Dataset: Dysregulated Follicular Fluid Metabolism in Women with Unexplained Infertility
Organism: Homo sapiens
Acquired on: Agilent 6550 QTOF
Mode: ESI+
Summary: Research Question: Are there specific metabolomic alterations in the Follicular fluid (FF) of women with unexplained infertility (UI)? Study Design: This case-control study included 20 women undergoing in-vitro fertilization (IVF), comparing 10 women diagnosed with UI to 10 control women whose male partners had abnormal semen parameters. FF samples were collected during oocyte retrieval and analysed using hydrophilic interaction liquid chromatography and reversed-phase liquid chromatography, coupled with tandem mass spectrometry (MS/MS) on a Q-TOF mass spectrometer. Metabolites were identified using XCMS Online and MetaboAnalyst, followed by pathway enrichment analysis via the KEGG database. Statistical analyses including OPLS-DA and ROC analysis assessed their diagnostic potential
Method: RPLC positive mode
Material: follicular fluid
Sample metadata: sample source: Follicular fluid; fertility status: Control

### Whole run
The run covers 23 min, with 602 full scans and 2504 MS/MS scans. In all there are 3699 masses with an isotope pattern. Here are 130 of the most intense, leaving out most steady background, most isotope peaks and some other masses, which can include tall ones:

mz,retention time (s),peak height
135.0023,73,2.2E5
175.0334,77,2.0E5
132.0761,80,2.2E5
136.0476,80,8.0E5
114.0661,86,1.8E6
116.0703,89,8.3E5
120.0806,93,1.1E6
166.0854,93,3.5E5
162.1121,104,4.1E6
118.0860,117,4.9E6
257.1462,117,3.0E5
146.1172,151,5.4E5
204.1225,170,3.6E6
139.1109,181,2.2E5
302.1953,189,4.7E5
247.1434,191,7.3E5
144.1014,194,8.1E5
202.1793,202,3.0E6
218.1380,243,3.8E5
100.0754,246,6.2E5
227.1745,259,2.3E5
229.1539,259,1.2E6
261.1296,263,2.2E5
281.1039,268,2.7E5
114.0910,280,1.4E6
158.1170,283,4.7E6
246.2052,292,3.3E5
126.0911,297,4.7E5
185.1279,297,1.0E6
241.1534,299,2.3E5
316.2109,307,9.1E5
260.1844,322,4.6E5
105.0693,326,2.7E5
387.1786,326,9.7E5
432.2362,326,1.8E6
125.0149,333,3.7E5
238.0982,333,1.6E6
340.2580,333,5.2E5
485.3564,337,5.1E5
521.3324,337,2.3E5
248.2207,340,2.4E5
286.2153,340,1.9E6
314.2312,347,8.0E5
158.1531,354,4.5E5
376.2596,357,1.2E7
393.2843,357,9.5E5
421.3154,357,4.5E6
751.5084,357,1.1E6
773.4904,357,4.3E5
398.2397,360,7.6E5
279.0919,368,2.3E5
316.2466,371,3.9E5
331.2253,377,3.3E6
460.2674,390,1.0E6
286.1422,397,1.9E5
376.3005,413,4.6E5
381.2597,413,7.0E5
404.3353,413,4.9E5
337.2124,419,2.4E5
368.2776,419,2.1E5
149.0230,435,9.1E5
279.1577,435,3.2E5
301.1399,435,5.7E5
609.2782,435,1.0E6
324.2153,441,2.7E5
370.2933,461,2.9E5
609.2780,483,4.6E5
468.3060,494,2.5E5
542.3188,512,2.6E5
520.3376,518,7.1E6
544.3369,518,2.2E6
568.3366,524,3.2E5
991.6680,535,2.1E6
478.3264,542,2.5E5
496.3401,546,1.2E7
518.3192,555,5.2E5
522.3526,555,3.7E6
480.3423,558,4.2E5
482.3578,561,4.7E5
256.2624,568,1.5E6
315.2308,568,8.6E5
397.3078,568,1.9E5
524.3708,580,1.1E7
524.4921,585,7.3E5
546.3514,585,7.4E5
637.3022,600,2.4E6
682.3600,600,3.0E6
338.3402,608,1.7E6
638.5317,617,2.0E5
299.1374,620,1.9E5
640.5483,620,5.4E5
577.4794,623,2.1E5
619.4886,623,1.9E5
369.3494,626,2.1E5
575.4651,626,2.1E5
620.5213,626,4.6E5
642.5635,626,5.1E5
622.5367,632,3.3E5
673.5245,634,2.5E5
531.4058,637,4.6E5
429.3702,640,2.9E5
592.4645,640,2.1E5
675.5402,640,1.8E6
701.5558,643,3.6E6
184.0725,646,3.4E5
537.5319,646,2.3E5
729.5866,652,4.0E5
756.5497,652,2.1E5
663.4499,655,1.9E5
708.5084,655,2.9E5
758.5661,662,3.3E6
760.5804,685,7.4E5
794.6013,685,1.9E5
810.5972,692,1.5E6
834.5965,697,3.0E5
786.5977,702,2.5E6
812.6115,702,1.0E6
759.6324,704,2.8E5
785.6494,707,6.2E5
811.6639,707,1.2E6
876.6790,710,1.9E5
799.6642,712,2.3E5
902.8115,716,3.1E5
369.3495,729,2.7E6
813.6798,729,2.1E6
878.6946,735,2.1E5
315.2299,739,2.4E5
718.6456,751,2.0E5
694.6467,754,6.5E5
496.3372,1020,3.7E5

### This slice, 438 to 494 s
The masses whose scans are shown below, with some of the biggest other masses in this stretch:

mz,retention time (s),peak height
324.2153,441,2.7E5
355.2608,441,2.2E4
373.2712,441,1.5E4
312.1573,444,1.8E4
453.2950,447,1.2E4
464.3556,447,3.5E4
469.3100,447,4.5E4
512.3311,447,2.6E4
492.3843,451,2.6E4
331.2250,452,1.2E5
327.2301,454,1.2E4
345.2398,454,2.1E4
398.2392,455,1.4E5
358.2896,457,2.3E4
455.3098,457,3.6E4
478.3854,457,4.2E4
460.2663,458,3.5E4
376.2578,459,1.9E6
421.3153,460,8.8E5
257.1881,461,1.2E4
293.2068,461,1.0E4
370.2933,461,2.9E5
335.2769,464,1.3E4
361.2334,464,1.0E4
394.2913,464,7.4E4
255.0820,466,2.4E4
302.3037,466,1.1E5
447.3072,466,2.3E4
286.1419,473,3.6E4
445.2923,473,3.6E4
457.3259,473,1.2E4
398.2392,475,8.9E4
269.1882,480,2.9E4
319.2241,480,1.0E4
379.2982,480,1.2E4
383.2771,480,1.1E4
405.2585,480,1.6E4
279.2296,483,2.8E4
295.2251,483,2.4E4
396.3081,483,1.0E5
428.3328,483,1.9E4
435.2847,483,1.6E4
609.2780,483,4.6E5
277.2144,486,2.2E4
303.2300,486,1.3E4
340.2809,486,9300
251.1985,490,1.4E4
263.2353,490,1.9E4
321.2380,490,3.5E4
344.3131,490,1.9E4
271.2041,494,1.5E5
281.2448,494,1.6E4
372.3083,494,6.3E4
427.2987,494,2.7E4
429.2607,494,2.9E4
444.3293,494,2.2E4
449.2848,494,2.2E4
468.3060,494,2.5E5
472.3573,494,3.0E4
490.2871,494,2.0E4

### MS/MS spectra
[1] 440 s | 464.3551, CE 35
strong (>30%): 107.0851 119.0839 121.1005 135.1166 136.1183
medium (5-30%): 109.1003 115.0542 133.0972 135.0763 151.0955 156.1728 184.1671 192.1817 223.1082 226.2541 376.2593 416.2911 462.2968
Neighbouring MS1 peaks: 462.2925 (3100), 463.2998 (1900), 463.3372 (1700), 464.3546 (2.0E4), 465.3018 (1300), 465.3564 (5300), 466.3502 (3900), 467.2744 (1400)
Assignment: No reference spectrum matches. Candidate ion formulas, none certain: C24H50NO7+ 0.53. If right, neutral C24H46O7, [M+NH4]+. Assuming C24H50NO7+: fragment formulas: 156.1728 C10H22N+, 151.0955 C6H15O4+, 135.1166 C10H15+, 121.1005 C9H13+, 119.0839 C9H11+, 115.0542 C9H7+, 109.1003 C8H13+, 107.0851 C8H11+.

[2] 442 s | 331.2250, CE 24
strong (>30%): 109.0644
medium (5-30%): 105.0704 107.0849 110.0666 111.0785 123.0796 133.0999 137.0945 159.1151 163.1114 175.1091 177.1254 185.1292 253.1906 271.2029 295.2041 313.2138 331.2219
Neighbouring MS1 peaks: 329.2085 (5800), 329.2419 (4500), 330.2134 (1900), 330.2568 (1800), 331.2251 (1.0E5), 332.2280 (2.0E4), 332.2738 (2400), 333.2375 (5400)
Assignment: The ion is C21H31O3+. Confidence 1.00. Likely class: Steroids and steroid derivatives.
Peaks: 331.2219 C21H31O3+ (precursor); 313.2138 C21H29O2+; 295.2041 C21H27O+; 271.2029 C19H27O+; 177.1254 C12H17O+; 163.1114 C11H15O+; 159.1151 C12H15+; 137.0945 C9H13O+; 133.0999 C10H13+; 123.0796 C8H11O+; 109.0644 C7H9O+; 107.0849 C8H11+

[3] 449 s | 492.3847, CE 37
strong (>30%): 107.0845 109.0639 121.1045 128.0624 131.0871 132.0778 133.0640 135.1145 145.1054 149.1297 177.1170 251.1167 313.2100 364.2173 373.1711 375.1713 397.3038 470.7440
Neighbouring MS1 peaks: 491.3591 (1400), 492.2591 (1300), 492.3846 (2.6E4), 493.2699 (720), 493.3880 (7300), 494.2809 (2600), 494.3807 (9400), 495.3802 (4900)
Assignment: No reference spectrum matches. No confident formula. Fragments with one fitting formula: 107.0845 C8H11+.

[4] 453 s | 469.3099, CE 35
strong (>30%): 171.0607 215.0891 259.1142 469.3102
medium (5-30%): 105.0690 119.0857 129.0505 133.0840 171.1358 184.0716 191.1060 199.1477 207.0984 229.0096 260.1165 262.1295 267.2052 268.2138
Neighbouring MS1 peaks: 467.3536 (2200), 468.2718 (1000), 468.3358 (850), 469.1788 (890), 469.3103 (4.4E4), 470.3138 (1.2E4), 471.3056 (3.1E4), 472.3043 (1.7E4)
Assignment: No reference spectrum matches. No confident formula. Fragments with one fitting formula: 105.0690 C8H9+.

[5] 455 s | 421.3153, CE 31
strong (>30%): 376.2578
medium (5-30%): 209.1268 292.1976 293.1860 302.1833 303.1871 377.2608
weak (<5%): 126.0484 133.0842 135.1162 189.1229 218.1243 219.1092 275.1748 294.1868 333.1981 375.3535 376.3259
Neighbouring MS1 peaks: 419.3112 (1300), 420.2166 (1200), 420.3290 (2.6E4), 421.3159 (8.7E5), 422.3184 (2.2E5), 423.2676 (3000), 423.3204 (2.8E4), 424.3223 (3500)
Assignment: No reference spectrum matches. Candidate ion formulas, none certain: C23H41N4O3+ 0.22. Precursor loses C2H7N to 376.2578.

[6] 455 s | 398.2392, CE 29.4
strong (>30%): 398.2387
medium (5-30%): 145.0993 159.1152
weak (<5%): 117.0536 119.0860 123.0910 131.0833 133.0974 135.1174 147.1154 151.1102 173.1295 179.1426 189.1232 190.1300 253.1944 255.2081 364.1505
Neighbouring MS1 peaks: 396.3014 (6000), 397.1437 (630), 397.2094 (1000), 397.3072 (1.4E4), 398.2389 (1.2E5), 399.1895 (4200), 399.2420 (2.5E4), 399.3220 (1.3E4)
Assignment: Tentative composition C21H33N3NaO3+. This ion alone may not settle the call. Confidence 0.73.
Peaks: 398.2387 C21H33N3NaO3+ (precursor); 255.2081 C19H27+; 253.1944 C19H25+; 190.1300 C9H17N3Na+; 179.1426 C12H19O+; 159.1152 C12H15+; 151.1102 C10H15O+; 147.1154 C11H15+; 145.0993 C11H13+; 123.0910 C7H11N2+; 117.0536 C5H9O3+

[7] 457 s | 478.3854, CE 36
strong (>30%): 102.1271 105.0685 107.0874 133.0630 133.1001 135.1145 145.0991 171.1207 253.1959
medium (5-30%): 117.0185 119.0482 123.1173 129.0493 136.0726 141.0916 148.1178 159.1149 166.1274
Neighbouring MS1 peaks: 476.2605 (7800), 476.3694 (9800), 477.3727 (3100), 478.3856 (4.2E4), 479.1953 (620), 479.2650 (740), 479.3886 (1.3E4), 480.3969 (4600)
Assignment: Tentative composition C29H52NO4+. A better scan would help confirm this.

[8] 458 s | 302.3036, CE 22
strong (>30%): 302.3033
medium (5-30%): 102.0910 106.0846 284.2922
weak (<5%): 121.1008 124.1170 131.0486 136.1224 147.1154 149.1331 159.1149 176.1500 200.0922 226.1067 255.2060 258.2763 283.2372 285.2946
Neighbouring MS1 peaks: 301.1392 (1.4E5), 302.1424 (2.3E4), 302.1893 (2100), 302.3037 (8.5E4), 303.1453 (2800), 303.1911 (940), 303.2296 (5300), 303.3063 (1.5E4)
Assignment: The ion is C18H40NO2+. A better scan would help confirm this.

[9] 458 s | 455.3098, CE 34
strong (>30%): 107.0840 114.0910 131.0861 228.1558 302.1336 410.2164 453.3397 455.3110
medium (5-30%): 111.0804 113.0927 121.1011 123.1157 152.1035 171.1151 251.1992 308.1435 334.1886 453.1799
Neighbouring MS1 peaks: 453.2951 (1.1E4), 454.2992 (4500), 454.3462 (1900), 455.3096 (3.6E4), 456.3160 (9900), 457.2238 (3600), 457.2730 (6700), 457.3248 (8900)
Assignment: Possibly a dimer of the ion at 228.1558. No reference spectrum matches. No confident formula. Fragments with one fitting formula: 171.1151 C13H15+, 123.1157 C9H15+, 121.1011 C9H13+, 114.0910 C6H12NO+, 111.0804 C7H11O+.

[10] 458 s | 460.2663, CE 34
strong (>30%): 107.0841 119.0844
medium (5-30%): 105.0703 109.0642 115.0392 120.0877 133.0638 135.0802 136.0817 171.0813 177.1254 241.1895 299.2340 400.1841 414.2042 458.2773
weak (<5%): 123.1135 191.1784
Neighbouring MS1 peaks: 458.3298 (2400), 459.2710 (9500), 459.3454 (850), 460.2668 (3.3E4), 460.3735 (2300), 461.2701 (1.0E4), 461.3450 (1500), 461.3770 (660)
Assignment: Tentative composition C26H38NO6+. Confidence 0.87.
Peaks: 299.2340 C21H31O+; 191.1784 C14H23+; 177.1254 C12H17O+; 135.0802 C9H11O+; 133.0638 C9H9O+; 119.0844 C9H11+; 115.0392 C5H7O3+; 109.0642 C7H9O+; 107.0841 C8H11+

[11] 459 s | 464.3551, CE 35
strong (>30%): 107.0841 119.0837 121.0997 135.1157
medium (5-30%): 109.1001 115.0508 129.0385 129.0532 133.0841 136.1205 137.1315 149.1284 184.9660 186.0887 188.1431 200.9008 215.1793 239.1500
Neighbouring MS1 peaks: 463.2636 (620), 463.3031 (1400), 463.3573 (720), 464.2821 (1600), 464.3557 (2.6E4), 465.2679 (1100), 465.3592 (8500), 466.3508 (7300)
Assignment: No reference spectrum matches. Candidate ion formulas, none certain: C24H50NO7+ 0.47. Fragments with one fitting formula: 137.1315 C10H17+, 135.1157 C10H15+, 121.0997 C9H13+, 109.1001 C8H13+, 107.0841 C8H11+.

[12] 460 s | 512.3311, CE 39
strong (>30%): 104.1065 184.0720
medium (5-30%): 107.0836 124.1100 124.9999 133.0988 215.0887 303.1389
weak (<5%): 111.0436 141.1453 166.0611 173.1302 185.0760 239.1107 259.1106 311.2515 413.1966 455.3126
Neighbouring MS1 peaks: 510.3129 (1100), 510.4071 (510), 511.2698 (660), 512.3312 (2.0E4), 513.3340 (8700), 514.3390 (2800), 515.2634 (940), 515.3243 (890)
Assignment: Tentatively the lipid LPC 16:0;O (C24H50NO8P, [M+H]+). A better scan would help confirm this. Confidence 0.78.
Peaks: 184.0720 C5H15NO4P+; 124.9999 C2H6O4P+; 104.1065 C5H14NO+

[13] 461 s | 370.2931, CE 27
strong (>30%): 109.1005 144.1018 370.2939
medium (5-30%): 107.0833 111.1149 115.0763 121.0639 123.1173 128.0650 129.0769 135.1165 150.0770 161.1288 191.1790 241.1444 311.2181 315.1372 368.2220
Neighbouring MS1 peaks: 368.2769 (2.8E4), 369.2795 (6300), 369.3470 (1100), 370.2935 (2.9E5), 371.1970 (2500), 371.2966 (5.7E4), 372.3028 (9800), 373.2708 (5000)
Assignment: Tentative composition C21H40NO4+. A better scan would help confirm this. Confidence 0.82.
Peaks: 370.2939 C21H40NO4+ (precursor); 191.1790 C14H23+; 144.1018 C7H14NO2+; 135.1165 C10H15+; 121.0639 C8H9O+; 109.1005 C8H13+

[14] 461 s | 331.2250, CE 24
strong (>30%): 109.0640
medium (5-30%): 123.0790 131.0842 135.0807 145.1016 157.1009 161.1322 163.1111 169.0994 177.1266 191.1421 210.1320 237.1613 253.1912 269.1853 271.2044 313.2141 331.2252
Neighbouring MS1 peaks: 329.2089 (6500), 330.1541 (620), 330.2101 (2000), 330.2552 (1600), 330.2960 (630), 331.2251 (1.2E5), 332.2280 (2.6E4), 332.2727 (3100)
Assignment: The ion is C21H31O3+. Confidence 1.00. Likely class: Steroids and steroid derivatives.
Peaks: 331.2252 C21H31O3+ (precursor); 313.2141 C21H29O2+; 271.2044 C19H27O+; 237.1613 C18H21+; 191.1421 C13H19O+; 177.1266 C12H17O+; 169.0994 C13H13+; 163.1111 C11H15O+; 161.1322 C12H17+; 157.1009 C12H13+; 131.0842 C10H11+; 123.0790 C8H11O+; 109.0640 C7H9O+

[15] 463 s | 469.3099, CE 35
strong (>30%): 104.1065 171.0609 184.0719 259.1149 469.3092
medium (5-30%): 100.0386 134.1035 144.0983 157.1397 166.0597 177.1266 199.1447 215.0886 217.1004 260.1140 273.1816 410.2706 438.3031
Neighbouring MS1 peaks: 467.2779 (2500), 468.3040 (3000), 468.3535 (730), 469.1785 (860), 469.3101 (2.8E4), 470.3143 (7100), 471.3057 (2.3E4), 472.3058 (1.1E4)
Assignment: Tentative composition C22H47NO7P+. What was isolated is the M+1 isotope of that ion.

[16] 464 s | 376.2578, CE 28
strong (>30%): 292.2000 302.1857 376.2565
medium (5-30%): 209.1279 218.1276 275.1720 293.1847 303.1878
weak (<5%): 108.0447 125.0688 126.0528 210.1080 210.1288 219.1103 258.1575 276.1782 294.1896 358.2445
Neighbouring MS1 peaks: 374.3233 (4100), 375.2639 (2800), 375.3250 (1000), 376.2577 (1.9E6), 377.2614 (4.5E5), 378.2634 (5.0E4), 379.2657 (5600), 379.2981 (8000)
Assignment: Tentatively CC(C)(C)C(=O)Nc1cc(NC(=O)C(C)(C)C)cc(NC(=O)C(C)(C)C)c1 (C21H33N3O3, [M+H]+). Confidence 0.52. Likely class: Benzene and substituted derivatives.
Peaks: 376.2565 C21H34N3O3+ (precursor); 293.1847 C16H25N2O3+; 292.2000 C16H26N3O2+; 258.1575 C15H20N3O+; 219.1103 C12H15N2O2+; 218.1276 C12H16N3O+; 209.1279 C11H17N2O2+
Ranked candidates for C21H33N3O3 [M+H]+: CC(C)(C)C(=O)Nc1cc(NC(=O)C(C)(C)C)cc(NC(=O)C(C)(C)C)c1 0.52; something else 0.48

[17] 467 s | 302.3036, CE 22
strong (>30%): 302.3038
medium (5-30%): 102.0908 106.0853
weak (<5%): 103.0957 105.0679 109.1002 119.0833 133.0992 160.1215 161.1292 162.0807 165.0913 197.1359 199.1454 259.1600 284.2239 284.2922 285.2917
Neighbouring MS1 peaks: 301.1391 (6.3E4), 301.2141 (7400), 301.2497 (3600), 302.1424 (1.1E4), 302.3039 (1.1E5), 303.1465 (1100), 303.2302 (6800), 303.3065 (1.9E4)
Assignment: The ion is C18H40NO2+. Confidence 0.99.
Peaks: 302.3038 C18H40NO2+ (precursor); 284.2922 C18H38NO+; 109.1002 C8H13+; 106.0853 C4H12NO2+; 102.0908 C5H12NO+

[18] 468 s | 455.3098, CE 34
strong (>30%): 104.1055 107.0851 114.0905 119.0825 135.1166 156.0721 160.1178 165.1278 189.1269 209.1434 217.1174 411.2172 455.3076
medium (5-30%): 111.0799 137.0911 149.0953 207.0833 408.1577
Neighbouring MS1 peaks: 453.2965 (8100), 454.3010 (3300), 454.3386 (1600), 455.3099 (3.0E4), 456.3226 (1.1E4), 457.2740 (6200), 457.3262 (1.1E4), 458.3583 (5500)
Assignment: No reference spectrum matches. No confident formula. Fragments with one fitting formula: 149.0953 C10H13O+, 135.1166 C10H15+, 111.0799 C7H11O+, 107.0851 C8H11+.

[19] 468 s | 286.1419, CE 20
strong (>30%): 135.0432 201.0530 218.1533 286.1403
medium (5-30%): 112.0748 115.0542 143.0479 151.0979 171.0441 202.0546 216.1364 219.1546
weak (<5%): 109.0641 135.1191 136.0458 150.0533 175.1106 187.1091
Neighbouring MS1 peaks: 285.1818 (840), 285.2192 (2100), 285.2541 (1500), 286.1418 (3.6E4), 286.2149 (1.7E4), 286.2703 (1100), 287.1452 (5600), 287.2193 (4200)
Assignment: Level 3: C17H19NO3 | [M+H]+ | Piperine or isomer | O=C(C=CC=Cc1ccc2c(c1)OCO2)N1CCCCC1. Compound class: Alkaloids and derivatives.
Peaks: 286.1403 C17H20NO3+ (precursor); 201.0530 C12H9O3+; 143.0479 C10H7O+; 135.0432 C8H7O2+; 115.0542 C9H7+; 112.0748 C6H10NO+

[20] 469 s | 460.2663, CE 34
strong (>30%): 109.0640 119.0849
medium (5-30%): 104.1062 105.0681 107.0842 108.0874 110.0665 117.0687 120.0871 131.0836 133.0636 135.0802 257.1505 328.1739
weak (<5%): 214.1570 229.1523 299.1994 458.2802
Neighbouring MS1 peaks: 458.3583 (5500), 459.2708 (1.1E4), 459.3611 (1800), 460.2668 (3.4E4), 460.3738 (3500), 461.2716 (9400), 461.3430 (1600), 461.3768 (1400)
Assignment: The ion is C26H38NO6+. Confidence 0.91.
Peaks: 328.1739 C16H26NO6+; 299.1994 C20H27O2+; 214.1570 C15H20N+; 135.0802 C9H11O+; 133.0636 C9H9O+; 119.0849 C9H11+; 117.0687 C9H9+; 109.0640 C7H9O+; 107.0842 C8H11+; 104.1062 C5H14NO+

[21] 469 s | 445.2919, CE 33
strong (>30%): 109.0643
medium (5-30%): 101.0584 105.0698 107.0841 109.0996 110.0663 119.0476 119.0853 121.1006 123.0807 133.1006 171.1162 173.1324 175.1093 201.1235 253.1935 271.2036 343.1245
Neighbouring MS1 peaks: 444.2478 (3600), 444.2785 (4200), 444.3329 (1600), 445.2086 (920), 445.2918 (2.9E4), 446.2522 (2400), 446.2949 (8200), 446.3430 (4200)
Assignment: Tentative composition C27H41O5+. Confidence 0.81.
Peaks: 271.2036 C19H27O+; 253.1935 C19H25+; 171.1162 C13H15+; 133.1006 C10H13+; 123.0807 C8H11O+; 121.1006 C9H13+; 119.0853 C9H11+; 119.0476 C8H7O+; 109.0996 C8H13+; 109.0643 C7H9O+; 107.0841 C8H11+; 105.0698 C8H9+; 101.0584 C5H9O2+

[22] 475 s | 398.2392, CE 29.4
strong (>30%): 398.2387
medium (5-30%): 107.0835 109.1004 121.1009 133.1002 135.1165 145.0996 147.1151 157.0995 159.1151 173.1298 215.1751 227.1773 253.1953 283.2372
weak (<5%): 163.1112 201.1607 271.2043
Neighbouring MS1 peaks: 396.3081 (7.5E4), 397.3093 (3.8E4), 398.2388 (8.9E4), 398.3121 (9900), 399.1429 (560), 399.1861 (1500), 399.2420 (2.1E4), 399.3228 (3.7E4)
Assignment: Tentatively CC(C)(C)C(=O)Nc1cc(NC(=O)C(C)(C)C)cc(NC(=O)C(C)(C)C)c1 (C21H33N3O3, [M+Na]+). This ion alone may not settle the call. Confidence 0.62.
Peaks: 398.2387 C21H33N3NaO3+ (precursor); 271.2043 C19H27O+; 227.1773 C17H23+; 163.1112 C11H15O+; 159.1151 C12H15+; 157.0995 C12H13+; 147.1151 C11H15+; 145.0996 C11H13+; 135.1165 C10H15+; 133.1002 C10H13+; 121.1009 C9H13+; 109.1004 C8H13+

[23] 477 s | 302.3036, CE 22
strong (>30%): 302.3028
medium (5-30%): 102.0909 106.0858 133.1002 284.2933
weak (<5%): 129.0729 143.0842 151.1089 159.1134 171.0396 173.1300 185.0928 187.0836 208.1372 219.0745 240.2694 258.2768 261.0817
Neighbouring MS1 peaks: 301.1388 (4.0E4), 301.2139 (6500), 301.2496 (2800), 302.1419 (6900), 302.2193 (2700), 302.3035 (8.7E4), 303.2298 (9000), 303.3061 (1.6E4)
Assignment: The ion is C18H40NO2+. Confidence 0.99.
Peaks: 302.3028 C18H40NO2+ (precursor); 284.2933 C18H38NO+; 258.2768 C16H36NO+; 106.0858 C4H12NO2+; 102.0909 C5H12NO+

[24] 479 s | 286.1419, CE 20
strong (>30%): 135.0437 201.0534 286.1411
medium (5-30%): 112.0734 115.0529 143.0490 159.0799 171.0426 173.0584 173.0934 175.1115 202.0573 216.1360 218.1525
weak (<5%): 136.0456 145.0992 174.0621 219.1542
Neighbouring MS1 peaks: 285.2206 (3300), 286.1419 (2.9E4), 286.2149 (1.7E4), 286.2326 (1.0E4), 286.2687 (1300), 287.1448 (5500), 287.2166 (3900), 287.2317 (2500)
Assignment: C17H19NO3, [M+H]+: Piperine or an isomer (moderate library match). O=C(C=CC=Cc1ccc2c(c1)OCO2)N1CCCCC1.
Peaks: 286.1411 C17H20NO3+ (precursor); 201.0534 C12H9O3+; 173.0584 C11H9O2+; 171.0426 C11H7O2+; 143.0490 C10H7O+; 135.0437 C8H7O2+; 115.0529 C9H7+

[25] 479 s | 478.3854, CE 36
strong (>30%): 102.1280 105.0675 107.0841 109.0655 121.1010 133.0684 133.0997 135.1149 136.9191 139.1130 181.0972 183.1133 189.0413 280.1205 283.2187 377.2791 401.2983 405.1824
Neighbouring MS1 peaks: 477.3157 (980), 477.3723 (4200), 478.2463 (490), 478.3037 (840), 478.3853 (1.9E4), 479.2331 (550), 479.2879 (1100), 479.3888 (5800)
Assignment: Tentative composition C29H52NO4+. A better scan would help confirm this. Much of the strong signal is not assigned to this ion.

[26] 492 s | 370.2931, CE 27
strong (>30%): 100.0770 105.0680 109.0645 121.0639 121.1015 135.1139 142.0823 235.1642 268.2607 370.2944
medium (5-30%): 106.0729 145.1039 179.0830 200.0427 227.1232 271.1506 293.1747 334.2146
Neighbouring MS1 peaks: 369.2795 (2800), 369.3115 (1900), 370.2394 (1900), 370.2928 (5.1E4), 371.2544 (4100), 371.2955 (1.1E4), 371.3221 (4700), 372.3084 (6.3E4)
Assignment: Tentative composition C21H40NO4+. Much of the strong signal is not assigned to this ion.

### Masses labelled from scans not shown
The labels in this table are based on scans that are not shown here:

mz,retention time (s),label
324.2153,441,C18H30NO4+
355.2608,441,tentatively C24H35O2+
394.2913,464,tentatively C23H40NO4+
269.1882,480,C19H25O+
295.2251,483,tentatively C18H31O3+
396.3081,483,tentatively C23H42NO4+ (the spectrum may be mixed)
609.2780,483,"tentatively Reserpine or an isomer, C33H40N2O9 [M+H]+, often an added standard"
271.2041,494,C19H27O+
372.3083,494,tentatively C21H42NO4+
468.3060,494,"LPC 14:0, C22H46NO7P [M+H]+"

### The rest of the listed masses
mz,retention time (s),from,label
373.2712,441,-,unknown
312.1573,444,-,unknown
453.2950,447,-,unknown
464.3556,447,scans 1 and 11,unknown
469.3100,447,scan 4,unknown
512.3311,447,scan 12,"tentatively LPC 16:0;O, C24H50NO8P [M+H]+"
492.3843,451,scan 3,unknown
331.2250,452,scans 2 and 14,C21H31O3+
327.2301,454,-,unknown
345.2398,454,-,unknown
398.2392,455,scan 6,tentatively C21H33N3NaO3+
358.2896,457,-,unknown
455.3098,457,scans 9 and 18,unknown
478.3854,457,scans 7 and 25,tentatively C29H52NO4+
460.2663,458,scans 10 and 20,tentatively C26H38NO6+
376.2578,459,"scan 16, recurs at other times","tentatively CC(C)(C)C(=O)Nc1cc(NC(=O)C(C)(C)C)cc(NC(=O)C(C)(C)C)c1, C21H33N3O3 [M+H]+, usually a lab contaminant (perhaps background, or a peak's tail)"
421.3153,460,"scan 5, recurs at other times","unknown (perhaps background, or a peak's tail)"
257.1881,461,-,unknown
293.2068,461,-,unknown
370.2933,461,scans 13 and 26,tentatively C21H40NO4+
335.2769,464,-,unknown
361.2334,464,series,"probably an ethoxylated polymer, one of a series 44.026 Da apart in neutral mass"
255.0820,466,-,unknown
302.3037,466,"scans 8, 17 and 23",probably C18H40NO2+
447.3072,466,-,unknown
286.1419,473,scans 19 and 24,"tentatively Piperine or an isomer, C17H19NO3 [M+H]+"
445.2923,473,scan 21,tentatively C27H41O5+
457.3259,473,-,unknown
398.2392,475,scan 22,"tentatively CC(C)(C)C(=O)Nc1cc(NC(=O)C(C)(C)C)cc(NC(=O)C(C)(C)C)c1, C21H33N3O3 [M+Na]+, usually a lab contaminant"
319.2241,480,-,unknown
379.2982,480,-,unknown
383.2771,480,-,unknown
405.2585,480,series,"probably an ethoxylated polymer, one of a series 44.026 Da apart in neutral mass"
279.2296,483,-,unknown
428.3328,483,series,"probably an ethoxylated polymer, one of a series 44.026 Da apart in neutral mass"
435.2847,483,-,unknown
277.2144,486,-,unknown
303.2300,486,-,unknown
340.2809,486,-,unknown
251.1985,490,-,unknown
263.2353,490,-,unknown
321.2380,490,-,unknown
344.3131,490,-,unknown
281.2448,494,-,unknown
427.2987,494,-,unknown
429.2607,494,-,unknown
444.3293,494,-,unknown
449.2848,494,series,"probably an ethoxylated polymer, one of a series 44.026 Da apart in neutral mass"
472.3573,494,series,"probably an ethoxylated polymer, one of a series 44.026 Da apart in neutral mass"
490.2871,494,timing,probably [M+Na]+ of the molecule that gives 468.3060 (LPC 14:0)

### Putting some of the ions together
- At 494 s, 2 masses probably come from one molecule, LPC 14:0 (C22H46NO7P): 468.3060 [M+H]+ and 490.2871 [M+Na]+.